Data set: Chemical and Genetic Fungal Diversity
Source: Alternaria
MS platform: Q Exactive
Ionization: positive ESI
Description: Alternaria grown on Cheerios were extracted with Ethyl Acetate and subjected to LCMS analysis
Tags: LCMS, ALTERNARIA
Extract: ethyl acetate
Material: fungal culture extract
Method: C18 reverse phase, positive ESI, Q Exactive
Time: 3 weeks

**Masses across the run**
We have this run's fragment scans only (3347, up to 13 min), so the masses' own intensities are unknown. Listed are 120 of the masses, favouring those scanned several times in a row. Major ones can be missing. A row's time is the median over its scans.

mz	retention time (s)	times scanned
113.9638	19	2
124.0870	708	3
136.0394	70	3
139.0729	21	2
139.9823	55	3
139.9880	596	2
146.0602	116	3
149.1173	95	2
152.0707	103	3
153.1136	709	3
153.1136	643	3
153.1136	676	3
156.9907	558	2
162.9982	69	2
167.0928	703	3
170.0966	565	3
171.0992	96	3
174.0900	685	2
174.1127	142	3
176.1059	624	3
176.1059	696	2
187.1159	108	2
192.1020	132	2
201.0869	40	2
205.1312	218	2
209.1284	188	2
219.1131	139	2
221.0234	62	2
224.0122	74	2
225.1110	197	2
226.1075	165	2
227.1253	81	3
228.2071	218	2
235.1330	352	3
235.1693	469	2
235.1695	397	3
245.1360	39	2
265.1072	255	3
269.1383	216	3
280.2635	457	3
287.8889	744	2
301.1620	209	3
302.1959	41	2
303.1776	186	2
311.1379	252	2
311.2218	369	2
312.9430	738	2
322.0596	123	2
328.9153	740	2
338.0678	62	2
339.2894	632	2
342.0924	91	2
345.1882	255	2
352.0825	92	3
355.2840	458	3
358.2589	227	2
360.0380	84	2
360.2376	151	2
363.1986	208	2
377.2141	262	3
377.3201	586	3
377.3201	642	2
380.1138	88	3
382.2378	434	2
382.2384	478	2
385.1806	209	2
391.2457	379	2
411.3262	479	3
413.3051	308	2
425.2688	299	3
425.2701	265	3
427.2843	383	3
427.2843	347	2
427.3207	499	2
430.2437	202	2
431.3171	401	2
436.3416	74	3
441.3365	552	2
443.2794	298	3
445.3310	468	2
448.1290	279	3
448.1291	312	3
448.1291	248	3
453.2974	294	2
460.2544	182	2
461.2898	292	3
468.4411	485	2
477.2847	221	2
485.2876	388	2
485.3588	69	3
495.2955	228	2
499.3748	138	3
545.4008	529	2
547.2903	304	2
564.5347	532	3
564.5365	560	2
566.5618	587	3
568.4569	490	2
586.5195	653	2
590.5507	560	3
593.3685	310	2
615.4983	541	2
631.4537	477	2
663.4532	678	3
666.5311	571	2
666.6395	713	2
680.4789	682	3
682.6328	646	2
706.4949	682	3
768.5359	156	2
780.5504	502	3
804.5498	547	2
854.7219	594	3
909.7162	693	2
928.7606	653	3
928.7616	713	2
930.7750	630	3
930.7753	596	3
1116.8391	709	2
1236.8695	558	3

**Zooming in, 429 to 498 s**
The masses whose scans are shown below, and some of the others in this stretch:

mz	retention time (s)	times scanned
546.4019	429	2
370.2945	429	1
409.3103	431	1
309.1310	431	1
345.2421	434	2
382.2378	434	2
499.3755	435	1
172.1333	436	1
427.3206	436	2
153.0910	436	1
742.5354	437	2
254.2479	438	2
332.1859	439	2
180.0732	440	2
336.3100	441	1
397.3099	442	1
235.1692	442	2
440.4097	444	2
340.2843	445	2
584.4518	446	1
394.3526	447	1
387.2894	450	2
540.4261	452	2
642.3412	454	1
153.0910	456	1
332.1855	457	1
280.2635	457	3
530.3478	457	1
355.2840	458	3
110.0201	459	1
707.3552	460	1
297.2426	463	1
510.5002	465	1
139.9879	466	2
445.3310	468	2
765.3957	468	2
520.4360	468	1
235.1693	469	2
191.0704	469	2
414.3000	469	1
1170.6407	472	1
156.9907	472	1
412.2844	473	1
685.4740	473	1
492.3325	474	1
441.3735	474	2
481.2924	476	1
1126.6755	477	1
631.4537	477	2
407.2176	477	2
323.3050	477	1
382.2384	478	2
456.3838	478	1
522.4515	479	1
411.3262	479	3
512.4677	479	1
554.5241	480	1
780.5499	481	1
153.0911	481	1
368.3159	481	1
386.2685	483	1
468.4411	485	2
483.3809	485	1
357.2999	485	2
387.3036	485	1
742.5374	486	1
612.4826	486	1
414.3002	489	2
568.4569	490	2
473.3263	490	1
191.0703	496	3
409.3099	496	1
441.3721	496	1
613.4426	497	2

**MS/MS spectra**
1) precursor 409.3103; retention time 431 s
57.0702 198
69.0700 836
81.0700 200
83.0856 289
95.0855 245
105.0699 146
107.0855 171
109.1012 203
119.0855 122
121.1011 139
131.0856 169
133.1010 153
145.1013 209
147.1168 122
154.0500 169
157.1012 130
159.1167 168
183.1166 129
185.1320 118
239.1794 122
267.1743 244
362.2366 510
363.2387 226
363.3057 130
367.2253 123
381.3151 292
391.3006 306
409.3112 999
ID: Best ion formula, uncertain: C28H41O2+.
Assigned peaks: 57.0702 C4H9+; 69.0700 C5H9+; 81.0700 C6H9+; 83.0856 C6H11+; 95.0855 C7H11+; 105.0699 C8H9+; 107.0855 C8H11+; 109.1012 C8H13+; 119.0855 C9H11+; 131.0856 C10H11+; 133.1010 C10H13+; 145.1013 C11H13+; 147.1168 C11H15+; 157.1012 C12H13+; 159.1167 C12H15+; 183.1166 C14H15+; 185.1320 C14H17+; 239.1794 C18H23+; 267.1743 C19H23O+; 363.3057 C27H39+ (loss of CH2O2); 381.3151 C27H41O+ (loss of CO); 391.3006 C28H39O+ (loss of H2O); 409.3112 C28H41O2+ (precursor)

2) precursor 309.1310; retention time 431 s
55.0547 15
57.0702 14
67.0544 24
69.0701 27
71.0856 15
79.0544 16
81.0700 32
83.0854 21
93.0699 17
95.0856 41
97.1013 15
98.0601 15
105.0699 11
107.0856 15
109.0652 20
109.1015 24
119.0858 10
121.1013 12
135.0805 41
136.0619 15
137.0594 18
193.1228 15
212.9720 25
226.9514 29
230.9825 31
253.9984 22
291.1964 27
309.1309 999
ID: Best ion formula, uncertain: C14H22NaO6+. This scan alone may not settle the call.
Assigned peaks: 55.0547 C4H7+; 57.0702 C4H9+; 67.0544 C5H7+; 69.0701 C5H9+; 71.0856 C5H11+; 79.0544 C6H7+; 81.0700 C6H9+; 83.0854 C6H11+; 93.0699 C7H9+; 95.0856 C7H11+; 97.1013 C7H13+; 105.0699 C8H9+; 107.0856 C8H11+; 109.0652 C7H9O+; 109.1015 C8H13+; 119.0858 C9H11+; 135.0805 C9H11O+; 137.0594 C8H9O2+; 193.1228 C12H17O2+; 309.1309 C14H22NaO6+ (precursor)

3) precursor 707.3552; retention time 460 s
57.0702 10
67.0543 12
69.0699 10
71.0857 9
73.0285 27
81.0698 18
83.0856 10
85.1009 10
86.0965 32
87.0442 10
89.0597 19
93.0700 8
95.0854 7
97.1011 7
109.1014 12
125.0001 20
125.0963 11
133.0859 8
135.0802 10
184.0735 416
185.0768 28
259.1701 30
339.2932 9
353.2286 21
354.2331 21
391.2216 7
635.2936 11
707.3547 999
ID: Fragments with one fitting formula: 86.0965 C5H12N+, 73.0285 C3H5O2+.

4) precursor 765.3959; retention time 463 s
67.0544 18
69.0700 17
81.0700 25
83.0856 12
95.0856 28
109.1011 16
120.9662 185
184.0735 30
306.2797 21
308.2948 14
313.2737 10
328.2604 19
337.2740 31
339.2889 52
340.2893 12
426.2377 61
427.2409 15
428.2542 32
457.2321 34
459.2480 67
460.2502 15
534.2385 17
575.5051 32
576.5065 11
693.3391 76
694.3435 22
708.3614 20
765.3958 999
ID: Fragments with one fitting formula: 109.1011 C8H13+, 95.0856 C7H11+, 83.0856 C6H11+, 81.0700 C6H9+, 69.0700 C5H9+, 67.0544 C5H7+.

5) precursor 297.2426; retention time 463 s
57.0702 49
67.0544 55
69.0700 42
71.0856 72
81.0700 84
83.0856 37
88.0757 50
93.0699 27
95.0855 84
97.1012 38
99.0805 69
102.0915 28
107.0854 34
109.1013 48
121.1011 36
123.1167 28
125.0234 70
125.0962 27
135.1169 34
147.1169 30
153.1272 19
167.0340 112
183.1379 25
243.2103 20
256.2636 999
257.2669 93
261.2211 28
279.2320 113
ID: Composition C18H33O3+; not identified further. Some main peaks are unassigned, so the spectrum may be mixed.

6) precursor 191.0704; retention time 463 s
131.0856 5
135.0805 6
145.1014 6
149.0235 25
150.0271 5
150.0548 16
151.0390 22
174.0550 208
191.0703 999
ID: Reads as calcium adduct ion (CaC5H15N2O3+). This scan alone may not settle the call.

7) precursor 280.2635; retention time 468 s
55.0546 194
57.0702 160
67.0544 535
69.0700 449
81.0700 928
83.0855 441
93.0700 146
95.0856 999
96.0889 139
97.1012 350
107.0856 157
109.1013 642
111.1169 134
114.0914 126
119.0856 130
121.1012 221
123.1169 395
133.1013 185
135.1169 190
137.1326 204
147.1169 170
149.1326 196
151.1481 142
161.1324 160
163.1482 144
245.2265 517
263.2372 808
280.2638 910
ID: A weak lead: FA 18:2 amide, C18H33NO, [M+H]+.
Assigned peaks: 55.0546 C4H7+; 57.0702 C4H9+; 67.0544 C5H7+; 69.0700 C5H9+; 81.0700 C6H9+; 83.0855 C6H11+; 93.0700 C7H9+; 95.0856 C7H11+; 97.1012 C7H13+; 107.0856 C8H11+; 109.1013 C8H13+; 111.1169 C8H15+; 114.0914 C6H12NO+; 119.0856 C9H11+; 123.1169 C9H15+; 133.1013 C10H13+; 135.1169 C10H15+; 137.1326 C10H17+; 147.1169 C11H15+; 149.1326 C11H17+; 151.1481 C11H19+; 163.1482 C12H19+; 245.2265 C18H29+ (loss of H2O + NH3); 263.2372 C18H31O+ (loss of NH3); 280.2638 C18H34NO+ (precursor)

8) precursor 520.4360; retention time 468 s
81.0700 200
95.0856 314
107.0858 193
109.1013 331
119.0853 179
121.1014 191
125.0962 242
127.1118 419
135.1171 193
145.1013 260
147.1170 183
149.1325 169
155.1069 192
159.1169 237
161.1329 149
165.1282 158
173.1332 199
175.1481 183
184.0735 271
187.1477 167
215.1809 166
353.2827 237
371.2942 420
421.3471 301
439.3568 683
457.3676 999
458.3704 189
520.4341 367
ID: Best ion formula, uncertain: C32H58NO4+.
Assigned peaks: 81.0700 C6H9+; 95.0856 C7H11+; 107.0858 C8H11+; 109.1013 C8H13+; 119.0853 C9H11+; 125.0962 C8H13O+; 127.1118 C8H15O+; 135.1171 C10H15+; 145.1013 C11H13+; 147.1170 C11H15+; 149.1325 C11H17+; 155.1069 C9H15O2+; 159.1169 C12H15+; 161.1329 C12H17+; 165.1282 C11H17O+; 173.1332 C13H17+; 175.1481 C13H19+; 187.1477 C14H19+; 421.3471 C30H45O+; 439.3568 C30H47O2+; 457.3676 C30H49O3+; 520.4341 C32H58NO4+ (precursor)

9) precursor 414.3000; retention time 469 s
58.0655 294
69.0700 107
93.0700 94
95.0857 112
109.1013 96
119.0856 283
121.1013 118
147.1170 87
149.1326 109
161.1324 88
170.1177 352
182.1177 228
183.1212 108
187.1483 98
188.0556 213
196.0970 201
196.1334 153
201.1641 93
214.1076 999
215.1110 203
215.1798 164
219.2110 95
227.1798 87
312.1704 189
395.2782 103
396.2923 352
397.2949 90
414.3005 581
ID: Likely formula C26H39NO3 ([M+H]+, ion C26H40NO3+).

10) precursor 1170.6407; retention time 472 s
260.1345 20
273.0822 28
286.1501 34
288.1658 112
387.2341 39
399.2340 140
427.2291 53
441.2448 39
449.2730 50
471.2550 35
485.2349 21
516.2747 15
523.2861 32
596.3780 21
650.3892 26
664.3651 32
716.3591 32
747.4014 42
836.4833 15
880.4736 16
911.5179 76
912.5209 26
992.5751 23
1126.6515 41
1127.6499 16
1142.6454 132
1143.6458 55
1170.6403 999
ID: Precursor loses CO to 1142.6454, CO2 to 1126.6515.

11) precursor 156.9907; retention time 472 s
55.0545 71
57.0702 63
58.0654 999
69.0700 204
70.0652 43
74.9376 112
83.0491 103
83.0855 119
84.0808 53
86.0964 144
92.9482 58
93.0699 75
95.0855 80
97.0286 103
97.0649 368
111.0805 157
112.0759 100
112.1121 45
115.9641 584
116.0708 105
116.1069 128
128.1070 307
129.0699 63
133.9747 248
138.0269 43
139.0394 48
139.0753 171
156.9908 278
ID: Unknown.

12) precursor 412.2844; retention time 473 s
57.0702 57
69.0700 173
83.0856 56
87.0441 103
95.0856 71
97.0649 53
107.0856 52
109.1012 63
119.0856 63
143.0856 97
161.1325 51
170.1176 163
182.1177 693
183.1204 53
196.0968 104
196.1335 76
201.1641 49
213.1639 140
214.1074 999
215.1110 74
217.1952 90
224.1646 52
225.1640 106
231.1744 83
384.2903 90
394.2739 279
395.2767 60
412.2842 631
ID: Composition C26H38NO3+; not identified further. Likely class: Prenol lipids.
Assigned peaks: 57.0702 C4H9+; 69.0700 C5H9+; 83.0856 C6H11+; 87.0441 C4H7O2+; 95.0856 C7H11+; 97.0649 C6H9O+; 107.0856 C8H11+; 109.1012 C8H13+; 119.0856 C9H11+; 143.0856 C11H11+; 161.1325 C12H17+; 170.1176 C9H16NO2+; 182.1177 C10H16NO2+; 196.0968 C10H14NO3+; 196.1335 C11H18NO2+; 201.1641 C15H21+; 213.1639 C16H21+; 217.1952 C16H25+; 224.1646 C13H22NO2+; 225.1640 C17H21+; 231.1744 C16H23O+; 384.2903 C25H38NO2+ (loss of CO); 394.2739 C26H36NO2+ (loss of H2O); 412.2842 C26H38NO3+ (precursor)

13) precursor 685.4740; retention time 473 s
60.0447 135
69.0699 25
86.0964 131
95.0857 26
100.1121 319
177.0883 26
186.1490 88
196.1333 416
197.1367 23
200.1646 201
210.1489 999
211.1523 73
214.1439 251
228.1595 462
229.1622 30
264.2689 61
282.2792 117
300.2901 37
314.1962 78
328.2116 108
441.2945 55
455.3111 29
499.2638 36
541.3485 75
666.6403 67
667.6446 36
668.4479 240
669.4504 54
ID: Likely formula C35H61N3O9 ([M+NH4]+, ion C35H65N4O9+). Likely class: Peptidomimetics.
Assigned peaks: 60.0447 C2H6NO+; 86.0964 C5H12N+; 100.1121 C6H14N+; 186.1490 C10H20NO2+; 196.1333 C11H18NO2+; 200.1646 C11H22NO2+; 210.1489 C12H20NO2+; 214.1439 C11H20NO3+; 228.1595 C12H22NO3+; 264.2689 C18H34N+; 282.2792 C18H36NO+; 314.1962 C16H28NO5+; 328.2116 C17H30NO5+; 541.3485 C28H49N2O8+; 668.4479 C35H62N3O9+ (loss of NH3)
Possible structures for C35H61N3O9 [M+NH4]+ (probability): Enniatin A1, CCC(C)C1C(=O)OC(C(C)C)C(=O)N(C)C(C(C)CC)C(=O)OC(C(C)C)C(=O)N(C)C(C(C)C)C(=O)OC(C(C)C)C(=O)N1C, p=0.10; CCC(C)C1C(=O)OC(C(C)C)C(=O)N(C)C(CC(C)C)C(=O)OC(C(C)C)C(=O)N(C)C(C(C)C)C(=O)OC(C(C)C)C(=O)N1C, p=0.03; none of these, p=0.87

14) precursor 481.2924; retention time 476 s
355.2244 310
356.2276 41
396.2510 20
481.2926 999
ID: Likely formula C28H42O5 ([M+Na]+, ion C28H42NaO5+). Likely class: Prenol lipids.
Assigned peaks: 355.2244 C21H32NaO3+; 481.2926 C28H42NaO5+ (precursor)

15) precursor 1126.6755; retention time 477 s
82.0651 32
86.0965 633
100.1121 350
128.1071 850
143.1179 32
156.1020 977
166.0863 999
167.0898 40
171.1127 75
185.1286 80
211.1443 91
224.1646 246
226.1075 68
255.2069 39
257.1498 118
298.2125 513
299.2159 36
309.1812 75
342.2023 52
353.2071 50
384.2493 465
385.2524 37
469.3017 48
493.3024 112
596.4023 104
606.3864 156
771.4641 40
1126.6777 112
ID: Tentatively SDZ 90-215, CCC(C)C1C(=O)N(C)C(C(C)CC)C(=O)NCC(=O)N(C)C(C(C)C)C(=O)NC(Cc2ccc(OC)cc2)C(=O)OC(C)C(=O)N2CCCCC2C(=O)N(C)C(C(C)C)C(=O)NC(C(C)C)C(=O)N(C)C(CC(=O)O)C(=O)N1C or a related isomer (C57H91N9O14, [M+H]+). Likely class: Peptidomimetics.
Assigned peaks: 86.0965 C5H12N+; 100.1121 C6H14N+; 128.1071 C7H14NO+; 156.1020 C8H14NO2+; 166.0863 C9H12NO2+; 171.1127 C8H15N2O2+; 185.1286 C9H17N2O2+; 211.1443 C11H19N2O2+; 224.1646 C13H22NO2+; 226.1075 C11H16NO4+; 257.1498 C12H21N2O4+; 298.2125 C15H28N3O3+; 309.1812 C16H25N2O4+; 342.2023 C16H28N3O5+; 353.2071 C18H29N2O5+; 384.2493 C19H34N3O5+; 1126.6777 C57H92N9O14+ (precursor)
Possible structures for C57H91N9O14 [M+H]+ (probability): SDZ 90-215, CCC(C)C1C(=O)N(C)C(C(C)CC)C(=O)NCC(=O)N(C)C(C(C)C)C(=O)NC(Cc2ccc(OC)cc2)C(=O)OC(C)C(=O)N2CCCCC2C(=O)N(C)C(C(C)C)C(=O)NC(C(C)C)C(=O)N(C)C(CC(=O)O)C(=O)N1C, p=0.39; none of these, p=0.61

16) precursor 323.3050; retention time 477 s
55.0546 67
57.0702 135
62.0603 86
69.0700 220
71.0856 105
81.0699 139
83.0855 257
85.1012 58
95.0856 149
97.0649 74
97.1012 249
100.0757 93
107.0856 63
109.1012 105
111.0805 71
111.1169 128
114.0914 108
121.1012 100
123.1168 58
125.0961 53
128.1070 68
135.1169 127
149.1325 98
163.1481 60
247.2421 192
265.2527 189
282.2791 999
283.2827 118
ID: Fragments with one fitting formula: 163.1481 C12H19+, 149.1325 C11H17+, 135.1169 C10H15+, 128.1070 C7H14NO+, 125.0961 C8H13O+, 123.1168 C9H15+, 114.0914 C6H12NO+, 111.1169 C8H15+, 111.0805 C7H11O+, 109.1012 C8H13+, 107.0856 C8H11+, 100.0757 C5H10NO+, 97.1012 C7H13+, 97.0649 C6H9O+, 95.0856 C7H11+, 85.1012 C6H13+, 83.0855 C6H11+, 81.0699 C6H9+, 71.0856 C5H11+, 69.0700 C5H9+, 62.0603 C2H8NO+, 57.0702 C4H9+, 55.0546 C4H7+. Ranked ion formulas (unconfirmed): C20H39N2O+ 0.24.

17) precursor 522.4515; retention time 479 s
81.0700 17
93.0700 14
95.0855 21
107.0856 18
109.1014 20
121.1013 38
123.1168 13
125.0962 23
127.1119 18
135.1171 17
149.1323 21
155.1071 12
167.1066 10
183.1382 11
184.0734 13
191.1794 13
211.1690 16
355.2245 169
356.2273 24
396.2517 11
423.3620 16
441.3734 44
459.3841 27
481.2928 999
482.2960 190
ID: Best ion formula, uncertain: C32H60NO4+. This scan alone may not settle the call. Some main peaks are unassigned, so the spectrum may be mixed.

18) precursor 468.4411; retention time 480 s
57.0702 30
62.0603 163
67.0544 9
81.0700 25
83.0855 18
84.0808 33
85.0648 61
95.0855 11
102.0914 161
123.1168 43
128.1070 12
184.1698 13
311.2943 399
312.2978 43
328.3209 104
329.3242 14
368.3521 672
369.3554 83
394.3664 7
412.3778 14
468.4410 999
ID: Likely CCCCCCCCCCCCCCCCCC(=O)OCCN1C(C)(C)CC(O)CC1(C)C or a close isomer (C29H57NO3, [M+H]+). Likely class: Fatty Acyls.
Assigned peaks: 57.0702 C4H9+; 62.0603 C2H8NO+; 84.0808 C5H10N+; 85.0648 C5H9O+; 102.0914 C5H12NO+; 123.1168 C9H15+; 311.2943 C20H39O2+; 328.3209 C20H42NO2+; 368.3521 C23H46NO2+; 468.4410 C29H58NO3+ (precursor)

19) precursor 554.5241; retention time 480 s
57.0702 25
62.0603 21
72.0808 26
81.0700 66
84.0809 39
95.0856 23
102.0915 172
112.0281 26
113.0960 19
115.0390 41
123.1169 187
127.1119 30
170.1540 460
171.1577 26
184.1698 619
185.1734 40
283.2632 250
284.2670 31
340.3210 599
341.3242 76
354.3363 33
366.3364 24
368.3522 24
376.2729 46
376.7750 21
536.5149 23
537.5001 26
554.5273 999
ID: Ranked ion formulas (unconfirmed): C33H68N3O3+ 0.84. The first would be C33H67N3O3 as [M+H]+. If C33H68N3O3+: peaks explained: 537.5001 C33H65N2O3+, 354.3363 C22H44NO2+, 340.3210 C21H42NO2+, 283.2632 C18H35O2+, 184.1698 C11H22NO+, 170.1540 C10H20NO+, 127.1119 C8H15O+, 123.1169 C9H15+, 115.0390 C5H7O3+, 102.0915 C5H12NO+, 84.0809 C5H10N+, 81.0700 C6H9+, 72.0808 C4H10N+.

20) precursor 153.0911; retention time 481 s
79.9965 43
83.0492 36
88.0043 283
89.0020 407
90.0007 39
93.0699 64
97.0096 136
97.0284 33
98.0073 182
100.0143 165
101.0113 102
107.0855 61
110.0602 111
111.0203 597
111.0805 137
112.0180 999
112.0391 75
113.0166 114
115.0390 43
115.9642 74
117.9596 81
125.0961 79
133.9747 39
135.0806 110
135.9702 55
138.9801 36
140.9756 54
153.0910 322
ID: Composition C9H13O2+; not identified further. This scan alone may not settle the call. Some main peaks are unassigned, so the spectrum may be mixed.

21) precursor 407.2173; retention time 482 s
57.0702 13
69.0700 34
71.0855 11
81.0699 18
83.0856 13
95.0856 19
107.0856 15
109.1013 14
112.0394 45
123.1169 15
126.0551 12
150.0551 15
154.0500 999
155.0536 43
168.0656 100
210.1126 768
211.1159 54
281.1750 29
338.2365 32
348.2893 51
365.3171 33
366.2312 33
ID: Fragments with one fitting formula: 168.0656 C8H10NO3+, 154.0500 C7H8NO3+. Ranked ion formulas (unconfirmed): C21H31N2O6+ 0.22.

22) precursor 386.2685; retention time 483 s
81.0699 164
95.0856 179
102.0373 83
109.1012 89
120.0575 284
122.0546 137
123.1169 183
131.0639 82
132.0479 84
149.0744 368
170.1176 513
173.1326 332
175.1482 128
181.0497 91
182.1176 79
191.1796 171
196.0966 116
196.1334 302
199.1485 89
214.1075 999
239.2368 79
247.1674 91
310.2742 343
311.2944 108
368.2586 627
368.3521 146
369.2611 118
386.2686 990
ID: Likely formula C24H35NO3 ([M+H]+, ion C24H36NO3+).
Assigned peaks: 81.0699 C6H9+; 95.0856 C7H11+; 109.1012 C8H13+; 120.0575 C8H8O+•; 123.1169 C9H15+; 170.1176 C9H16NO2+; 173.1326 C13H17+; 175.1482 C13H19+; 182.1176 C10H16NO2+; 191.1796 C14H23+; 196.0966 C10H14NO3+; 196.1334 C11H18NO2+; 199.1485 C15H19+; 239.2368 C16H31O+; 368.2586 C24H34NO2+ (loss of H2O); 386.2686 C24H36NO3+ (precursor)

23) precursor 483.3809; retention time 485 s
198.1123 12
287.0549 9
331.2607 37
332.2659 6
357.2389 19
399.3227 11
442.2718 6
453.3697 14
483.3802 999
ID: Best ion formula, uncertain: C30H52NaO3+. Likely class: Prenol lipids.
Assigned peaks: 331.2607 C20H36NaO2+; 399.3227 C25H44NaO2+ (loss of C5H8O); 453.3697 C29H50NaO2+ (loss of CH2O); 483.3802 C30H52NaO3+ (precursor)

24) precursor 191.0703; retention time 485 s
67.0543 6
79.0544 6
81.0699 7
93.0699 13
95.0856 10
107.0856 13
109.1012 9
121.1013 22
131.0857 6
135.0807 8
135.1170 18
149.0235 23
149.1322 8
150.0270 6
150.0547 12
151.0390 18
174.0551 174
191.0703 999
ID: Reads as calcium adduct ion (CaC5H15N2O3+).

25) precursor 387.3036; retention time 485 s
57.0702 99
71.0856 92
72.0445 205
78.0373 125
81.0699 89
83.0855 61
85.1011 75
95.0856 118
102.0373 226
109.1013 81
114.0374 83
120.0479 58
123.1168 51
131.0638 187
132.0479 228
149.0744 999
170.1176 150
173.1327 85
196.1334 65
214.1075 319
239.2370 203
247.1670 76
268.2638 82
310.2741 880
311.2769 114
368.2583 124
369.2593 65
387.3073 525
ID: Fragments with one fitting formula: 173.1327 C13H17+, 170.1176 C9H16NO2+, 123.1168 C9H15+, 109.1013 C8H13+, 95.0856 C7H11+, 85.1011 C6H13+, 83.0855 C6H11+, 81.0699 C6H9+, 72.0445 C3H6NO+, 71.0856 C5H11+, 57.0702 C4H9+.

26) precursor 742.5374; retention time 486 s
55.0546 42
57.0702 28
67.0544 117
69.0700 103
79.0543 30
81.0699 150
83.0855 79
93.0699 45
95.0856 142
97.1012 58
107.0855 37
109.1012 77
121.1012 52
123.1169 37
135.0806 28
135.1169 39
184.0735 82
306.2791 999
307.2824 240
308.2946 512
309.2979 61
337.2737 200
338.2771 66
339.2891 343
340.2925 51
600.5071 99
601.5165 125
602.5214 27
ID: Best ion formula, uncertain: C41H77NO8P+. Likely class: Glycerophospholipids.
Assigned peaks: 55.0546 C4H7+; 67.0544 C5H7+; 69.0700 C5H9+; 81.0699 C6H9+; 83.0855 C6H11+; 93.0699 C7H9+; 95.0856 C7H11+; 97.1012 C7H13+; 109.1012 C8H13+; 184.0735 C5H15NO4P+; 306.2791 C20H36NO+; 308.2946 C20H38NO+; 337.2737 C21H37O3+; 339.2891 C21H39O3+

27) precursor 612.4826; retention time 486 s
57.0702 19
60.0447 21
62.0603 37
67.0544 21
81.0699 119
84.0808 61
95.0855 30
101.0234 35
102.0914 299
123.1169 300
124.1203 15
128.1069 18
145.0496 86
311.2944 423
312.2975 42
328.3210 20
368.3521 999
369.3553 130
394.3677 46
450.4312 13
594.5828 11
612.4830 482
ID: Best ion formula, uncertain: C35H66NO7+.
Assigned peaks: 81.0699 C6H9+; 84.0808 C5H10N+; 102.0914 C5H12NO+; 123.1169 C9H15+; 145.0496 C6H9O4+; 311.2944 C20H39O2+; 368.3521 C23H46NO2+; 394.3677 C25H48NO2+; 612.4830 C35H66NO7+ (precursor)
Possible structures for C35H65NO7 [M+H]+ (probability): CCCCCCCCCCCCCCCCCC(=O)OCCN1C(C)(C)CC(OC(=O)CCC(=O)OCCO)CC1(C)C (in silico), p=0.20; none of these, p=0.80

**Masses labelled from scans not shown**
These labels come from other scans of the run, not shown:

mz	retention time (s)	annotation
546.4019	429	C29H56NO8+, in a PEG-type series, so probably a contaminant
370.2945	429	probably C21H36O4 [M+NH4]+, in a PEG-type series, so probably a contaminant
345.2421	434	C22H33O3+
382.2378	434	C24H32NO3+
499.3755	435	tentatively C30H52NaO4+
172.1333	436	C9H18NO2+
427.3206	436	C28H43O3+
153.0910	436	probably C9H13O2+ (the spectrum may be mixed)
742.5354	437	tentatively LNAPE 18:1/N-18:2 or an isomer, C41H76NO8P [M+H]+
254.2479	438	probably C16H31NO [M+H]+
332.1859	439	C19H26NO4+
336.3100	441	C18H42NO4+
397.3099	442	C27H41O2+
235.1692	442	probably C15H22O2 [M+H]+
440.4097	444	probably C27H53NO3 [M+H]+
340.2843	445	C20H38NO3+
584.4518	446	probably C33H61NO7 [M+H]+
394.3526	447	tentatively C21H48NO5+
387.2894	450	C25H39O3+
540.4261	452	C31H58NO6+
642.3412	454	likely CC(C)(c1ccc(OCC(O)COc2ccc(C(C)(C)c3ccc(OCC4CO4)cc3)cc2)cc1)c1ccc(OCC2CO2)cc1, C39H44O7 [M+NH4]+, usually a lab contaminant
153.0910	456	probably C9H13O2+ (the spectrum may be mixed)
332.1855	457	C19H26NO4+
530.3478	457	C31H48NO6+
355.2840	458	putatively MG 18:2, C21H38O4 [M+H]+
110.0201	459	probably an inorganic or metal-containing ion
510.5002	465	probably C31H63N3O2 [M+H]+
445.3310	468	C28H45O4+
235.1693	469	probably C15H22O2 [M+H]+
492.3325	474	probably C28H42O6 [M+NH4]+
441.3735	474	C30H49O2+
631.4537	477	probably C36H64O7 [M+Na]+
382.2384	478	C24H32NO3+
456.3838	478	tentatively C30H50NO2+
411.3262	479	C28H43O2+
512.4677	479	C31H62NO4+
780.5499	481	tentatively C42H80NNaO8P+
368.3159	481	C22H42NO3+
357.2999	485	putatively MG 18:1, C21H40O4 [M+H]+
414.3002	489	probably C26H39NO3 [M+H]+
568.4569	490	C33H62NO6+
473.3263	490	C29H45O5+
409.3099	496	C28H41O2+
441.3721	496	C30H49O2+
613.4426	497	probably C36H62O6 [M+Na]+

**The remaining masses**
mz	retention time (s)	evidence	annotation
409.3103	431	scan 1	tentatively C28H41O2+
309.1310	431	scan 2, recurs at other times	tentatively C14H22NaO6+ (perhaps background, or a peak's tail)
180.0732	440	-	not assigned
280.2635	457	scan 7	tentatively FA 18:2 amide, C18H33NO [M+H]+
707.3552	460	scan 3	not assigned
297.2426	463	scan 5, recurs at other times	probably C18H33O3+ (the spectrum may be mixed) (perhaps background, or a peak's tail)
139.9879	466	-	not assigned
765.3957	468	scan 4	not assigned
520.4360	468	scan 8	tentatively C32H58NO4+
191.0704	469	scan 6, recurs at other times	probably a calcium adduct ion (perhaps background, or a peak's tail)
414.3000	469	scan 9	probably C26H39NO3 [M+H]+
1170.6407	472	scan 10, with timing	probably [M+2Na-H]+ of the molecule that gives 1126.6755 (tentatively SDZ 90-215 or an isomer)
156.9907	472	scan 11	not assigned
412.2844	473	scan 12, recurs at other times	C26H38NO3+ (perhaps background, or a peak's tail)
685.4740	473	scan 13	probably C35H61N3O9 [M+NH4]+
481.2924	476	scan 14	probably C28H42O5 [M+Na]+
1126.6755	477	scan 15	tentatively SDZ 90-215 or an isomer, C57H91N9O14 [M+H]+
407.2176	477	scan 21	not assigned
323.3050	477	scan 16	not assigned
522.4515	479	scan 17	tentatively C32H60NO4+ (the spectrum may be mixed)
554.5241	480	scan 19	not assigned
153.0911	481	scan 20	probably C9H13O2+ (the spectrum may be mixed)
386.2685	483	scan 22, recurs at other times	probably C24H35NO3 [M+H]+ (perhaps background, or a peak's tail)
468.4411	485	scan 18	likely CCCCCCCCCCCCCCCCCC(=O)OCCN1C(C)(C)CC(O)CC1(C)C or an isomer, C29H57NO3 [M+H]+, usually a lab contaminant
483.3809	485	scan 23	tentatively C30H52NaO3+
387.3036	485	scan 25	not assigned
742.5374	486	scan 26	tentatively C41H77NO8P+
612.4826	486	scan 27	tentatively C35H66NO7+
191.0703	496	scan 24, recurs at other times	probably a calcium adduct ion (perhaps background, or a peak's tail)

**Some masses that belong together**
- At 477 s, 2 masses probably come from one molecule, tentatively SDZ 90-215 or an isomer (C57H91N9O14): 1126.6755 [M+H]+ and 1170.6407 [M+2Na-H]+.